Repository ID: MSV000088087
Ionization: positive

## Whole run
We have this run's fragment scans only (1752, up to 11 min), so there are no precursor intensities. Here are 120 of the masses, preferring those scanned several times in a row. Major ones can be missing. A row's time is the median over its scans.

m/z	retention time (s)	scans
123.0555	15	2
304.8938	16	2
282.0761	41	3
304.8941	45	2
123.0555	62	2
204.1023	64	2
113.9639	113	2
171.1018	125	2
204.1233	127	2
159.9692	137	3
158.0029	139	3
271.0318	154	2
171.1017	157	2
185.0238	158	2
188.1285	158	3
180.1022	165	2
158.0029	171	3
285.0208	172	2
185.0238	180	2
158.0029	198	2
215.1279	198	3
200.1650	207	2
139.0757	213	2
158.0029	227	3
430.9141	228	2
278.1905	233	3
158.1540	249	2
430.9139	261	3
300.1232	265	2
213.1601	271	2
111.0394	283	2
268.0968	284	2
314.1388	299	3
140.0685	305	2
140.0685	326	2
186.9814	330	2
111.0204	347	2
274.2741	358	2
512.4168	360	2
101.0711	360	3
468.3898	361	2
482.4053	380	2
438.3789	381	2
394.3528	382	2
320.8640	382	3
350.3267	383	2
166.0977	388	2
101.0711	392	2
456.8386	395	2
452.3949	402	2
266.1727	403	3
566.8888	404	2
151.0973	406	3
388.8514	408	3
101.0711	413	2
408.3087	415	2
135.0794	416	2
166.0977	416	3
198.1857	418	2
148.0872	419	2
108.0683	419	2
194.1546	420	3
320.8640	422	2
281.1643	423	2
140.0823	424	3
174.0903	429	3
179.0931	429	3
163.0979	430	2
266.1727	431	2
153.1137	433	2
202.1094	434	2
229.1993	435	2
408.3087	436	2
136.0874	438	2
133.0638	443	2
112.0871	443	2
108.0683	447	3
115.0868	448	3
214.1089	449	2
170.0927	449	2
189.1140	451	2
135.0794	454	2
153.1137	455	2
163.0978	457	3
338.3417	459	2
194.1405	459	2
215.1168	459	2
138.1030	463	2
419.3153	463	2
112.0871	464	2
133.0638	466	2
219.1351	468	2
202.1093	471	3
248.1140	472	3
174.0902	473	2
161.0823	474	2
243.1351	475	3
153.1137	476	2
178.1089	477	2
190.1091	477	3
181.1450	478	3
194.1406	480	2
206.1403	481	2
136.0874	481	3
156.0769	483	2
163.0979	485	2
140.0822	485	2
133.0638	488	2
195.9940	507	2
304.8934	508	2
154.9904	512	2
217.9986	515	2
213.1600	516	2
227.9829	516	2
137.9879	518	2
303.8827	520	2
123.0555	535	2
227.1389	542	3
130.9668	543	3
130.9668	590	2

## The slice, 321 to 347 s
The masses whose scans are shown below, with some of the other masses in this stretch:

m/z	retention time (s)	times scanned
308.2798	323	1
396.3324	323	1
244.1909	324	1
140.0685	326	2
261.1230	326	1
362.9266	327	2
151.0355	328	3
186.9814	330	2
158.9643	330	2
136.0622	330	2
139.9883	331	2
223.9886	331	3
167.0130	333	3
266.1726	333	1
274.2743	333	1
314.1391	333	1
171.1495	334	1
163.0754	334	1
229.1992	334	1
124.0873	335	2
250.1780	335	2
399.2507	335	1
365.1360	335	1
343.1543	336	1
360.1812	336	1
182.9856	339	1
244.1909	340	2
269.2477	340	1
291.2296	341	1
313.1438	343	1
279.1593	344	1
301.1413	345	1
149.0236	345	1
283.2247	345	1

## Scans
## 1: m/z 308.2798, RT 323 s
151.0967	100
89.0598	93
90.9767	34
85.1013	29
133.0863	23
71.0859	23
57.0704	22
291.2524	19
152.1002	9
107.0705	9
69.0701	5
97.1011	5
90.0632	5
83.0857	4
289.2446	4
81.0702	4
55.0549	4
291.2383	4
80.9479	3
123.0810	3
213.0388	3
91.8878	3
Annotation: C16H38NO4+; most likely C16H34O4 as [M+NH4]+. No structure assigned. Class: Organooxygen compounds.
Chance of each structure for C16H34O4 [M+NH4]+: 2-[2-(2-decoxyethoxy)ethoxy]ethanol, CCCCCCCCCCOCCOCCOCCO (49%); 2-[2-[2-(8-methylnonoxy)ethoxy]ethoxy]ethanol, CC(C)CCCCCCCOCCOCCOCCO (14%); 2-[2-[2-(3-methylnonoxy)ethoxy]ethoxy]ethanol, CCCCCCC(C)CCOCCOCCOCCO (6%); 2-[2-[2-(7-methylnonoxy)ethoxy]ethoxy]ethanol, CCC(C)CCCCCCOCCOCCOCCO (4%); not listed (27%)
Peaks: 151.0967 C6H15O4+ (C10H23N lost); 107.0705 C4H11O3+; 97.1011 C7H13+; 85.1013 C6H13+; 83.0857 C6H11+; 71.0859 C5H11+; 69.0701 C5H9+; 57.0704 C4H9+

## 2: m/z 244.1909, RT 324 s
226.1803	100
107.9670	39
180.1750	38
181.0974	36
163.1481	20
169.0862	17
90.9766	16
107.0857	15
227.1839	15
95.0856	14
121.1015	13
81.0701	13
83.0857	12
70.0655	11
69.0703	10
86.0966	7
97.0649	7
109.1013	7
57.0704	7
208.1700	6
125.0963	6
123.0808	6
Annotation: C13H26NO3+; most likely C13H25NO3 as [M+H]+. No structure assigned. Class: Fatty Acyls.
Chance of each structure for C13H25NO3 [M+H]+: 13-amino-13-oxotridecanoic acid, NC(=O)CCCCCCCCCCCC(=O)O (in silico) (13%); N-Undecanoylglycine, CCCCCCCCCCC(=O)NCC(=O)O (5%); not listed (82%)
Peaks: 226.1803 C13H24NO2+ (H2O lost); 208.1700 C13H22NO+ (2 H2O lost); 180.1750 C12H22N+ (CH2O2 + H2O lost); 163.1481 C12H19+; 125.0963 C8H13O+ (C5H13NO2 lost); 123.0808 C8H11O+; 121.1015 C9H13+; 109.1013 C8H13+ (C5H13NO3 lost); 107.0857 C8H11+; 97.0649 C6H9O+ (C7H17NO2 lost); 95.0856 C7H11+ (C6H15NO3 lost); 86.0966 C5H12N+ (C8H14O3 lost); 83.0857 C6H11+ (C7H15NO3 lost); 81.0701 C6H9+ (C7H17NO3 lost); 70.0655 C4H8N+ (C9H18O3 lost); 69.0703 C5H9+ (C8H17NO3 lost); 57.0704 C4H9+ (C9H17NO3 lost)

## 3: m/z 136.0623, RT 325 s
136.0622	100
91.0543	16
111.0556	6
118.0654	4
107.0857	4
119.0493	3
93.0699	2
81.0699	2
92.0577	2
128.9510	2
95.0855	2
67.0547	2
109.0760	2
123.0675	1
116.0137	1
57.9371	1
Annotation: Best ion formula, uncertain: C5H6N5+.

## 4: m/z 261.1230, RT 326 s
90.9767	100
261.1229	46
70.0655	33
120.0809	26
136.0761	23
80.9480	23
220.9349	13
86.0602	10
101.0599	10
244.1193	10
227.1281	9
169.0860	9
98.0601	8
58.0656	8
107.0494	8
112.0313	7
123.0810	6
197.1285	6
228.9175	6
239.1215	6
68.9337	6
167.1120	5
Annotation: The ion is C14H17N2O3+.

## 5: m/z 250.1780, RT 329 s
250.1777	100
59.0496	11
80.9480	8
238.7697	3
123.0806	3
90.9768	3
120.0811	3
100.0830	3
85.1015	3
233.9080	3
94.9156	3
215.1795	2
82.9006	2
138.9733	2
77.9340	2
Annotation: The ion is C13H25NNaO2+. This ion alone may not settle the call.

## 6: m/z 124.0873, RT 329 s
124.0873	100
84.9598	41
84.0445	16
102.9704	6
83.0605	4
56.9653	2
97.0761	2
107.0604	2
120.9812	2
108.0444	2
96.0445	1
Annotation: Best ion formula, uncertain: C6H10N3+. The call may need more than this one scan.

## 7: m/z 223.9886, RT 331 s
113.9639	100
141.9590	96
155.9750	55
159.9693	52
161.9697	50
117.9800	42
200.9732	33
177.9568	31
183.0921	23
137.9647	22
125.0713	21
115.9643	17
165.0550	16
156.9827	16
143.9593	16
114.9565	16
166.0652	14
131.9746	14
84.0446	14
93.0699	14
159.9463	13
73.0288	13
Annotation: Likely inorganic or metal-containing ion.

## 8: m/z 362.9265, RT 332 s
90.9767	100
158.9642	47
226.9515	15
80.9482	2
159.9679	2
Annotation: Likely salt cluster ion.

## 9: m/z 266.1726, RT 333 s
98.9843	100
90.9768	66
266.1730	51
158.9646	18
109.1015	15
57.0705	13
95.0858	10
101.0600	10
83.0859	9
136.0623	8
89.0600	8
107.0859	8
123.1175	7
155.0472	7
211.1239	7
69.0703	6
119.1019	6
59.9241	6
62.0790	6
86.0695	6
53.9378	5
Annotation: C13H25NNaO3+; most likely C13H25NO3 as [M+Na]+. No structure assigned. Class: Fatty Acyls. This ion alone may not settle the call.
Peaks: 266.1730 precursor; 123.1175 C9H15+ (C4H10NNaO3 lost); 109.1015 C8H13+ (C5H12NNaO3 lost); 107.0859 C8H11+; 101.0600 C5H9O2+ (C8H16NNaO lost); 95.0858 C7H11+ (C6H14NNaO3 lost); 83.0859 C6H11+ (C7H14NNaO3 lost); 69.0703 C5H9+ (C8H16NNaO3 lost); 57.0705 C4H9+

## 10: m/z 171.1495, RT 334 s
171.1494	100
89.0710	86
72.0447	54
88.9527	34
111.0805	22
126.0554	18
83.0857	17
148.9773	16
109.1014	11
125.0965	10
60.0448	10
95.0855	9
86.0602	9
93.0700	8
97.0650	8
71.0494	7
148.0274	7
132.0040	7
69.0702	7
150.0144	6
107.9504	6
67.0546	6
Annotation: C9H19N2O+; most likely C9H18N2O as [M+H]+. No structure assigned.
Peaks: 171.1494 precursor; 125.0965 C8H13O+ (CH6N2 lost); 111.0805 C7H11O+ (C2H8N2 lost); 109.1014 C8H13+ (CH6N2O lost); 97.0650 C6H9O+ (C3H10N2 lost); 95.0855 C7H11+ (C2H8N2O lost); 93.0700 C7H9+; 89.0710 C3H9N2O+ (C6H10 lost); 86.0602 C4H8NO+ (C5H11N lost); 83.0857 C6H11+ (C3H8N2O lost); 72.0447 C3H6NO+ (C6H13N lost); 71.0494 C4H7O+ (C5H12N2 lost); 69.0702 C5H9+ (C4H10N2O lost); 67.0546 C5H7+ (C4H12N2O lost); 60.0448 C2H6NO+ (C7H13N lost)

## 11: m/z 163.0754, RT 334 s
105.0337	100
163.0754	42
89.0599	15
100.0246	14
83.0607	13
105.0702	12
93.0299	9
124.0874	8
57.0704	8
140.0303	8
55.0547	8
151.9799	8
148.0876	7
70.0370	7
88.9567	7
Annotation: The ion is C10H11O2+. A better scan would help confirm this.
Peaks: 163.0754 precursor; 105.0702 C8H9+ (C2H2O2 lost); 105.0337 C7H5O+ (C3H6O lost); 55.0547 C4H7+ (C6H4O2 lost)

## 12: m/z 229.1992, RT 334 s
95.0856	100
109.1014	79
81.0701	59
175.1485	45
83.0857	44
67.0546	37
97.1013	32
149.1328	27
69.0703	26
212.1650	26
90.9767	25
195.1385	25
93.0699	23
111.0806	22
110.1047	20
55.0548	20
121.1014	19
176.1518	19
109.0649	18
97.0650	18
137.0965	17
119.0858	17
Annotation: The ion is C13H26NO2+. What was isolated is the M+1 isotope of that ion.

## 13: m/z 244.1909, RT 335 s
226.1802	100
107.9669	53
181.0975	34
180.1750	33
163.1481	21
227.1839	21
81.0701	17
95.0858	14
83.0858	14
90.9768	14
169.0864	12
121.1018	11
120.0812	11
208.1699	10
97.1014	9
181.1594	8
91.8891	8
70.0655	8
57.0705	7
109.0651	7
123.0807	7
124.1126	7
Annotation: C13H26NO3+; most likely C13H25NO3 as [M+H]+. No structure assigned.
Chance of each structure for C13H25NO3 [M+H]+: 13-amino-13-oxotridecanoic acid, NC(=O)CCCCCCCCCCCC(=O)O (in silico) (13%); N-Undecanoylglycine, CCCCCCCCCCC(=O)NCC(=O)O (5%); not listed (82%)
Peaks: 226.1802 C13H24NO2+ (H2O lost); 208.1699 C13H22NO+ (2 H2O lost); 181.1594 C12H21O+ (CH5NO2 lost); 180.1750 C12H22N+ (CH2O2 + H2O lost); 163.1481 C12H19+; 124.1126 C8H14N+ (C5H12O3 lost); 123.0807 C8H11O+; 121.1018 C9H13+; 120.0812 C8H10N+; 109.0651 C7H9O+; 97.1014 C7H13+ (C6H13NO3 lost); 95.0858 C7H11+ (C6H15NO3 lost); 83.0858 C6H11+ (C7H15NO3 lost); 81.0701 C6H9+ (C7H17NO3 lost); 70.0655 C4H8N+ (C9H18O3 lost); 57.0705 C4H9+ (C9H17NO3 lost)

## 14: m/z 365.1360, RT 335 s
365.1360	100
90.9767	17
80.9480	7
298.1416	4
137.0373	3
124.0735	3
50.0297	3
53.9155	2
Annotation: The ion is C20H22NaO5+. This ion alone may not settle the call.

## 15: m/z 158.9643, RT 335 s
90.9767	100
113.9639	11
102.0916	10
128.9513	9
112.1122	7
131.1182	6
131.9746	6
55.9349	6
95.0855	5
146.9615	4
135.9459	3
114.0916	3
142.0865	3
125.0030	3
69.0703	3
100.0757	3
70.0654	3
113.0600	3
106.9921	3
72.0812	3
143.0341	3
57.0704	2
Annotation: Likely salt cluster ion.

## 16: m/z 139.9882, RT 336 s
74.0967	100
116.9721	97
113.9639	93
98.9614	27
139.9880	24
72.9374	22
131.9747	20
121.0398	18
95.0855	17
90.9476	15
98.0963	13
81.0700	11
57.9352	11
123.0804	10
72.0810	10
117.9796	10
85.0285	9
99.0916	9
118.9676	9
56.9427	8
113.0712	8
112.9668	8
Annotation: Likely inorganic or metal-containing ion. A better scan would help confirm this.

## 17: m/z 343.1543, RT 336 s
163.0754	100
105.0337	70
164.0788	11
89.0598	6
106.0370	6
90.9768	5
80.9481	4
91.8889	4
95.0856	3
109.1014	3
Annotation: [M+H]+ of C20H22O5; best candidate, uncertain: Di(propylene glycol) dibenzoate, CC(COCC(C)OC(=O)c1ccccc1)OC(=O)c1ccccc1.
Chance of each structure for C20H22O5 [M+H]+: Di(propylene glycol) dibenzoate, CC(COCC(C)OC(=O)c1ccccc1)OC(=O)c1ccccc1 (60%); 2-(2-benzoyloxypropoxy)propyl benzoate, CC(COC(=O)c1ccccc1)OCC(C)OC(=O)c1ccccc1 (11%); 3-(3-benzoyloxypropoxy)propyl benzoate, O=C(OCCCOCCCOC(=O)c1ccccc1)c1ccccc1 (10%); 2-(1-benzoyloxypropan-2-yloxy)propyl benzoate, CC(COC(=O)c1ccccc1)OC(C)COC(=O)c1ccccc1 (9%); not listed (10%)
Peaks: 163.0754 C10H11O2+ (C10H12O3 lost); 105.0337 C7H5O+

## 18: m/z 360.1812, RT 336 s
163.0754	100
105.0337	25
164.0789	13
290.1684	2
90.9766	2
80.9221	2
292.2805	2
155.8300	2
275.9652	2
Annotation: Elutes with scan 17, and the two masses fit one molecule, C20H22O5, as [M+H]+ there and [M+NH4]+ here. The ion is then C20H26NO5+.
Peaks: 163.0754 C10H11O2+ (C10H15NO3 lost); 105.0337 C7H5O+

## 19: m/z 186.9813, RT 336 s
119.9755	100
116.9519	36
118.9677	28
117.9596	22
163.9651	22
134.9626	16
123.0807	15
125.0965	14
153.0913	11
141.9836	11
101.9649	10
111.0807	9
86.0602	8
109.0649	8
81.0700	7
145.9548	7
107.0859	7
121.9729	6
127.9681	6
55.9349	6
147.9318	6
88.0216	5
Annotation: Likely inorganic or metal-containing ion.

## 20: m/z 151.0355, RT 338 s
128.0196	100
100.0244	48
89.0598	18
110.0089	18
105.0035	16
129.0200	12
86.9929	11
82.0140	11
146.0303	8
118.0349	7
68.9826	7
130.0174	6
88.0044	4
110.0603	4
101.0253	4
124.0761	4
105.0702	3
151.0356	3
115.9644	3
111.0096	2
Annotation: Probably not a sample metabolite as such: magnesium adduct ion, MgC5H7N2O2+.

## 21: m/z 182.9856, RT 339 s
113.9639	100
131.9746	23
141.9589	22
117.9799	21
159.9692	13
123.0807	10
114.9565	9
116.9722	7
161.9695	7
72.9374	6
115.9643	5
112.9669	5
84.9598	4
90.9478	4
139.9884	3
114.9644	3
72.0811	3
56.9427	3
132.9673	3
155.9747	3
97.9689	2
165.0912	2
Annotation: Likely inorganic or metal-containing ion.

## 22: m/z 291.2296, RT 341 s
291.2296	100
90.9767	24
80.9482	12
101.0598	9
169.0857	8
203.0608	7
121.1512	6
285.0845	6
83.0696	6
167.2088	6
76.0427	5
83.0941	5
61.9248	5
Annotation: The ion is C17H32NaO2+. This ion alone may not settle the call.

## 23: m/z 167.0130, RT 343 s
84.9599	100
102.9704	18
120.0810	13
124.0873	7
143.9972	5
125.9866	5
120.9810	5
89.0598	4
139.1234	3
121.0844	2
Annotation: Probably not a sample metabolite as such: calcium adduct ion, CaC5H7N2O2+.

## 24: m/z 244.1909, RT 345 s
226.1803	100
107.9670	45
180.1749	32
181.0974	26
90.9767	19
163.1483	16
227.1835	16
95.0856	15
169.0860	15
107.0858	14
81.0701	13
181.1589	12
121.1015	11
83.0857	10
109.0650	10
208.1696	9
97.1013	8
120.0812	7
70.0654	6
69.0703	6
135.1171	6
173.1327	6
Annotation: C13H26NO3+; most likely C13H25NO3 as [M+H]+. No structure assigned. Class: Fatty Acyls.
Chance of each structure for C13H25NO3 [M+H]+: 13-amino-13-oxotridecanoic acid, NC(=O)CCCCCCCCCCCC(=O)O (in silico) (13%); N-Undecanoylglycine, CCCCCCCCCCC(=O)NCC(=O)O (5%); not listed (82%)
Peaks: 226.1803 C13H24NO2+ (H2O lost); 208.1696 C13H22NO+ (2 H2O lost); 181.1589 C12H21O+ (CH5NO2 lost); 180.1749 C12H22N+ (CH2O2 + H2O lost); 173.1327 C13H17+; 163.1483 C12H19+; 135.1171 C10H15+; 121.1015 C9H13+; 120.0812 C8H10N+; 109.0650 C7H9O+; 107.0858 C8H11+; 97.1013 C7H13+ (C6H13NO3 lost); 95.0856 C7H11+ (C6H15NO3 lost); 83.0857 C6H11+ (C7H15NO3 lost); 81.0701 C6H9+ (C7H17NO3 lost); 70.0654 C4H8N+ (C9H18O3 lost); 69.0703 C5H9+ (C8H17NO3 lost)

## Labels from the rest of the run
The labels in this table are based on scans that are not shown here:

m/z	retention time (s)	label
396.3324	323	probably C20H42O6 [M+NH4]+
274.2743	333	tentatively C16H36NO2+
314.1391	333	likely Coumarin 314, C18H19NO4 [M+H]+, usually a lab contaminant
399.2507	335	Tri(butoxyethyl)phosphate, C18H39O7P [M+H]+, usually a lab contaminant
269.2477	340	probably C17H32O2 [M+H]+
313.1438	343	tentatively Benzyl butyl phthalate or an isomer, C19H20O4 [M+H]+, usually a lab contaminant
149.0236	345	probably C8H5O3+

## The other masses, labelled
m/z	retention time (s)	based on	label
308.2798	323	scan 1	probably C16H34O4 [M+NH4]+
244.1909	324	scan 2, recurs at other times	probably C13H25NO3 [M+H]+ (perhaps background, or a peak's tail)
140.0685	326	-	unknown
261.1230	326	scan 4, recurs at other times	probably C14H17N2O3+ (perhaps background, or a peak's tail)
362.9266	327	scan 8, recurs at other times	probably a salt cluster ion (perhaps background, or a peak's tail)
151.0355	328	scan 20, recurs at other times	probably a magnesium adduct ion (perhaps background, or a peak's tail)
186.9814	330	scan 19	probably an inorganic or metal-containing ion
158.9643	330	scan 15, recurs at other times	probably a salt cluster ion (perhaps background, or a peak's tail)
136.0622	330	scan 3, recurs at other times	tentatively C5H6N5+ (perhaps background, or a peak's tail)
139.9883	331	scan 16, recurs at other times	probably an inorganic or metal-containing ion (perhaps background, or a peak's tail)
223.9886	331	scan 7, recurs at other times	probably an inorganic or metal-containing ion (perhaps background, or a peak's tail)
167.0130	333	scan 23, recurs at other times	probably a calcium adduct ion (perhaps background, or a peak's tail)
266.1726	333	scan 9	probably C13H25NO3 [M+Na]+
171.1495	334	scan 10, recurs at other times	probably C9H18N2O [M+H]+ (perhaps background, or a peak's tail)
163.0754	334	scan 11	probably C10H11O2+
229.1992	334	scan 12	perhaps an isotope peak of C13H26NO2+
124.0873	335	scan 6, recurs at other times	tentatively C6H10N3+ (perhaps background, or a peak's tail)
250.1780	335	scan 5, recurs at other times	probably C13H25NNaO2+ (perhaps background, or a peak's tail)
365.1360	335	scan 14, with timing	probably [M+Na]+ of the molecule that gives 343.1543 (tentatively Di(propylene glycol) dibenzoate), usually a lab contaminant
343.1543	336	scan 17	tentatively Di(propylene glycol) dibenzoate, C20H22O5 [M+H]+, usually a lab contaminant
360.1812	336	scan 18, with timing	probably [M+NH4]+ of the molecule that gives 343.1543 (tentatively Di(propylene glycol) dibenzoate), usually a lab contaminant
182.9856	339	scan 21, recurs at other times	probably an inorganic or metal-containing ion (perhaps background, or a peak's tail)
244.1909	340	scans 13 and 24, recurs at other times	probably C13H25NO3 [M+H]+ (perhaps background, or a peak's tail)
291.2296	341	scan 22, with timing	probably [M+Na]+ of the molecule that gives 269.2477 (C17H32O2)
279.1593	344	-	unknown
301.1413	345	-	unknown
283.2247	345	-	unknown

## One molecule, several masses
- At 336 s, 3 masses probably come from one molecule, tentatively Di(propylene glycol) dibenzoate (C20H22O5), usually a lab contaminant: 343.1543 [M+H]+, 365.1360 [M+Na]+ and 360.1812 [M+NH4]+.
- At 340 s, 2 masses probably come from one molecule, C17H32O2: 269.2477 [M+H]+ and 291.2296 [M+Na]+.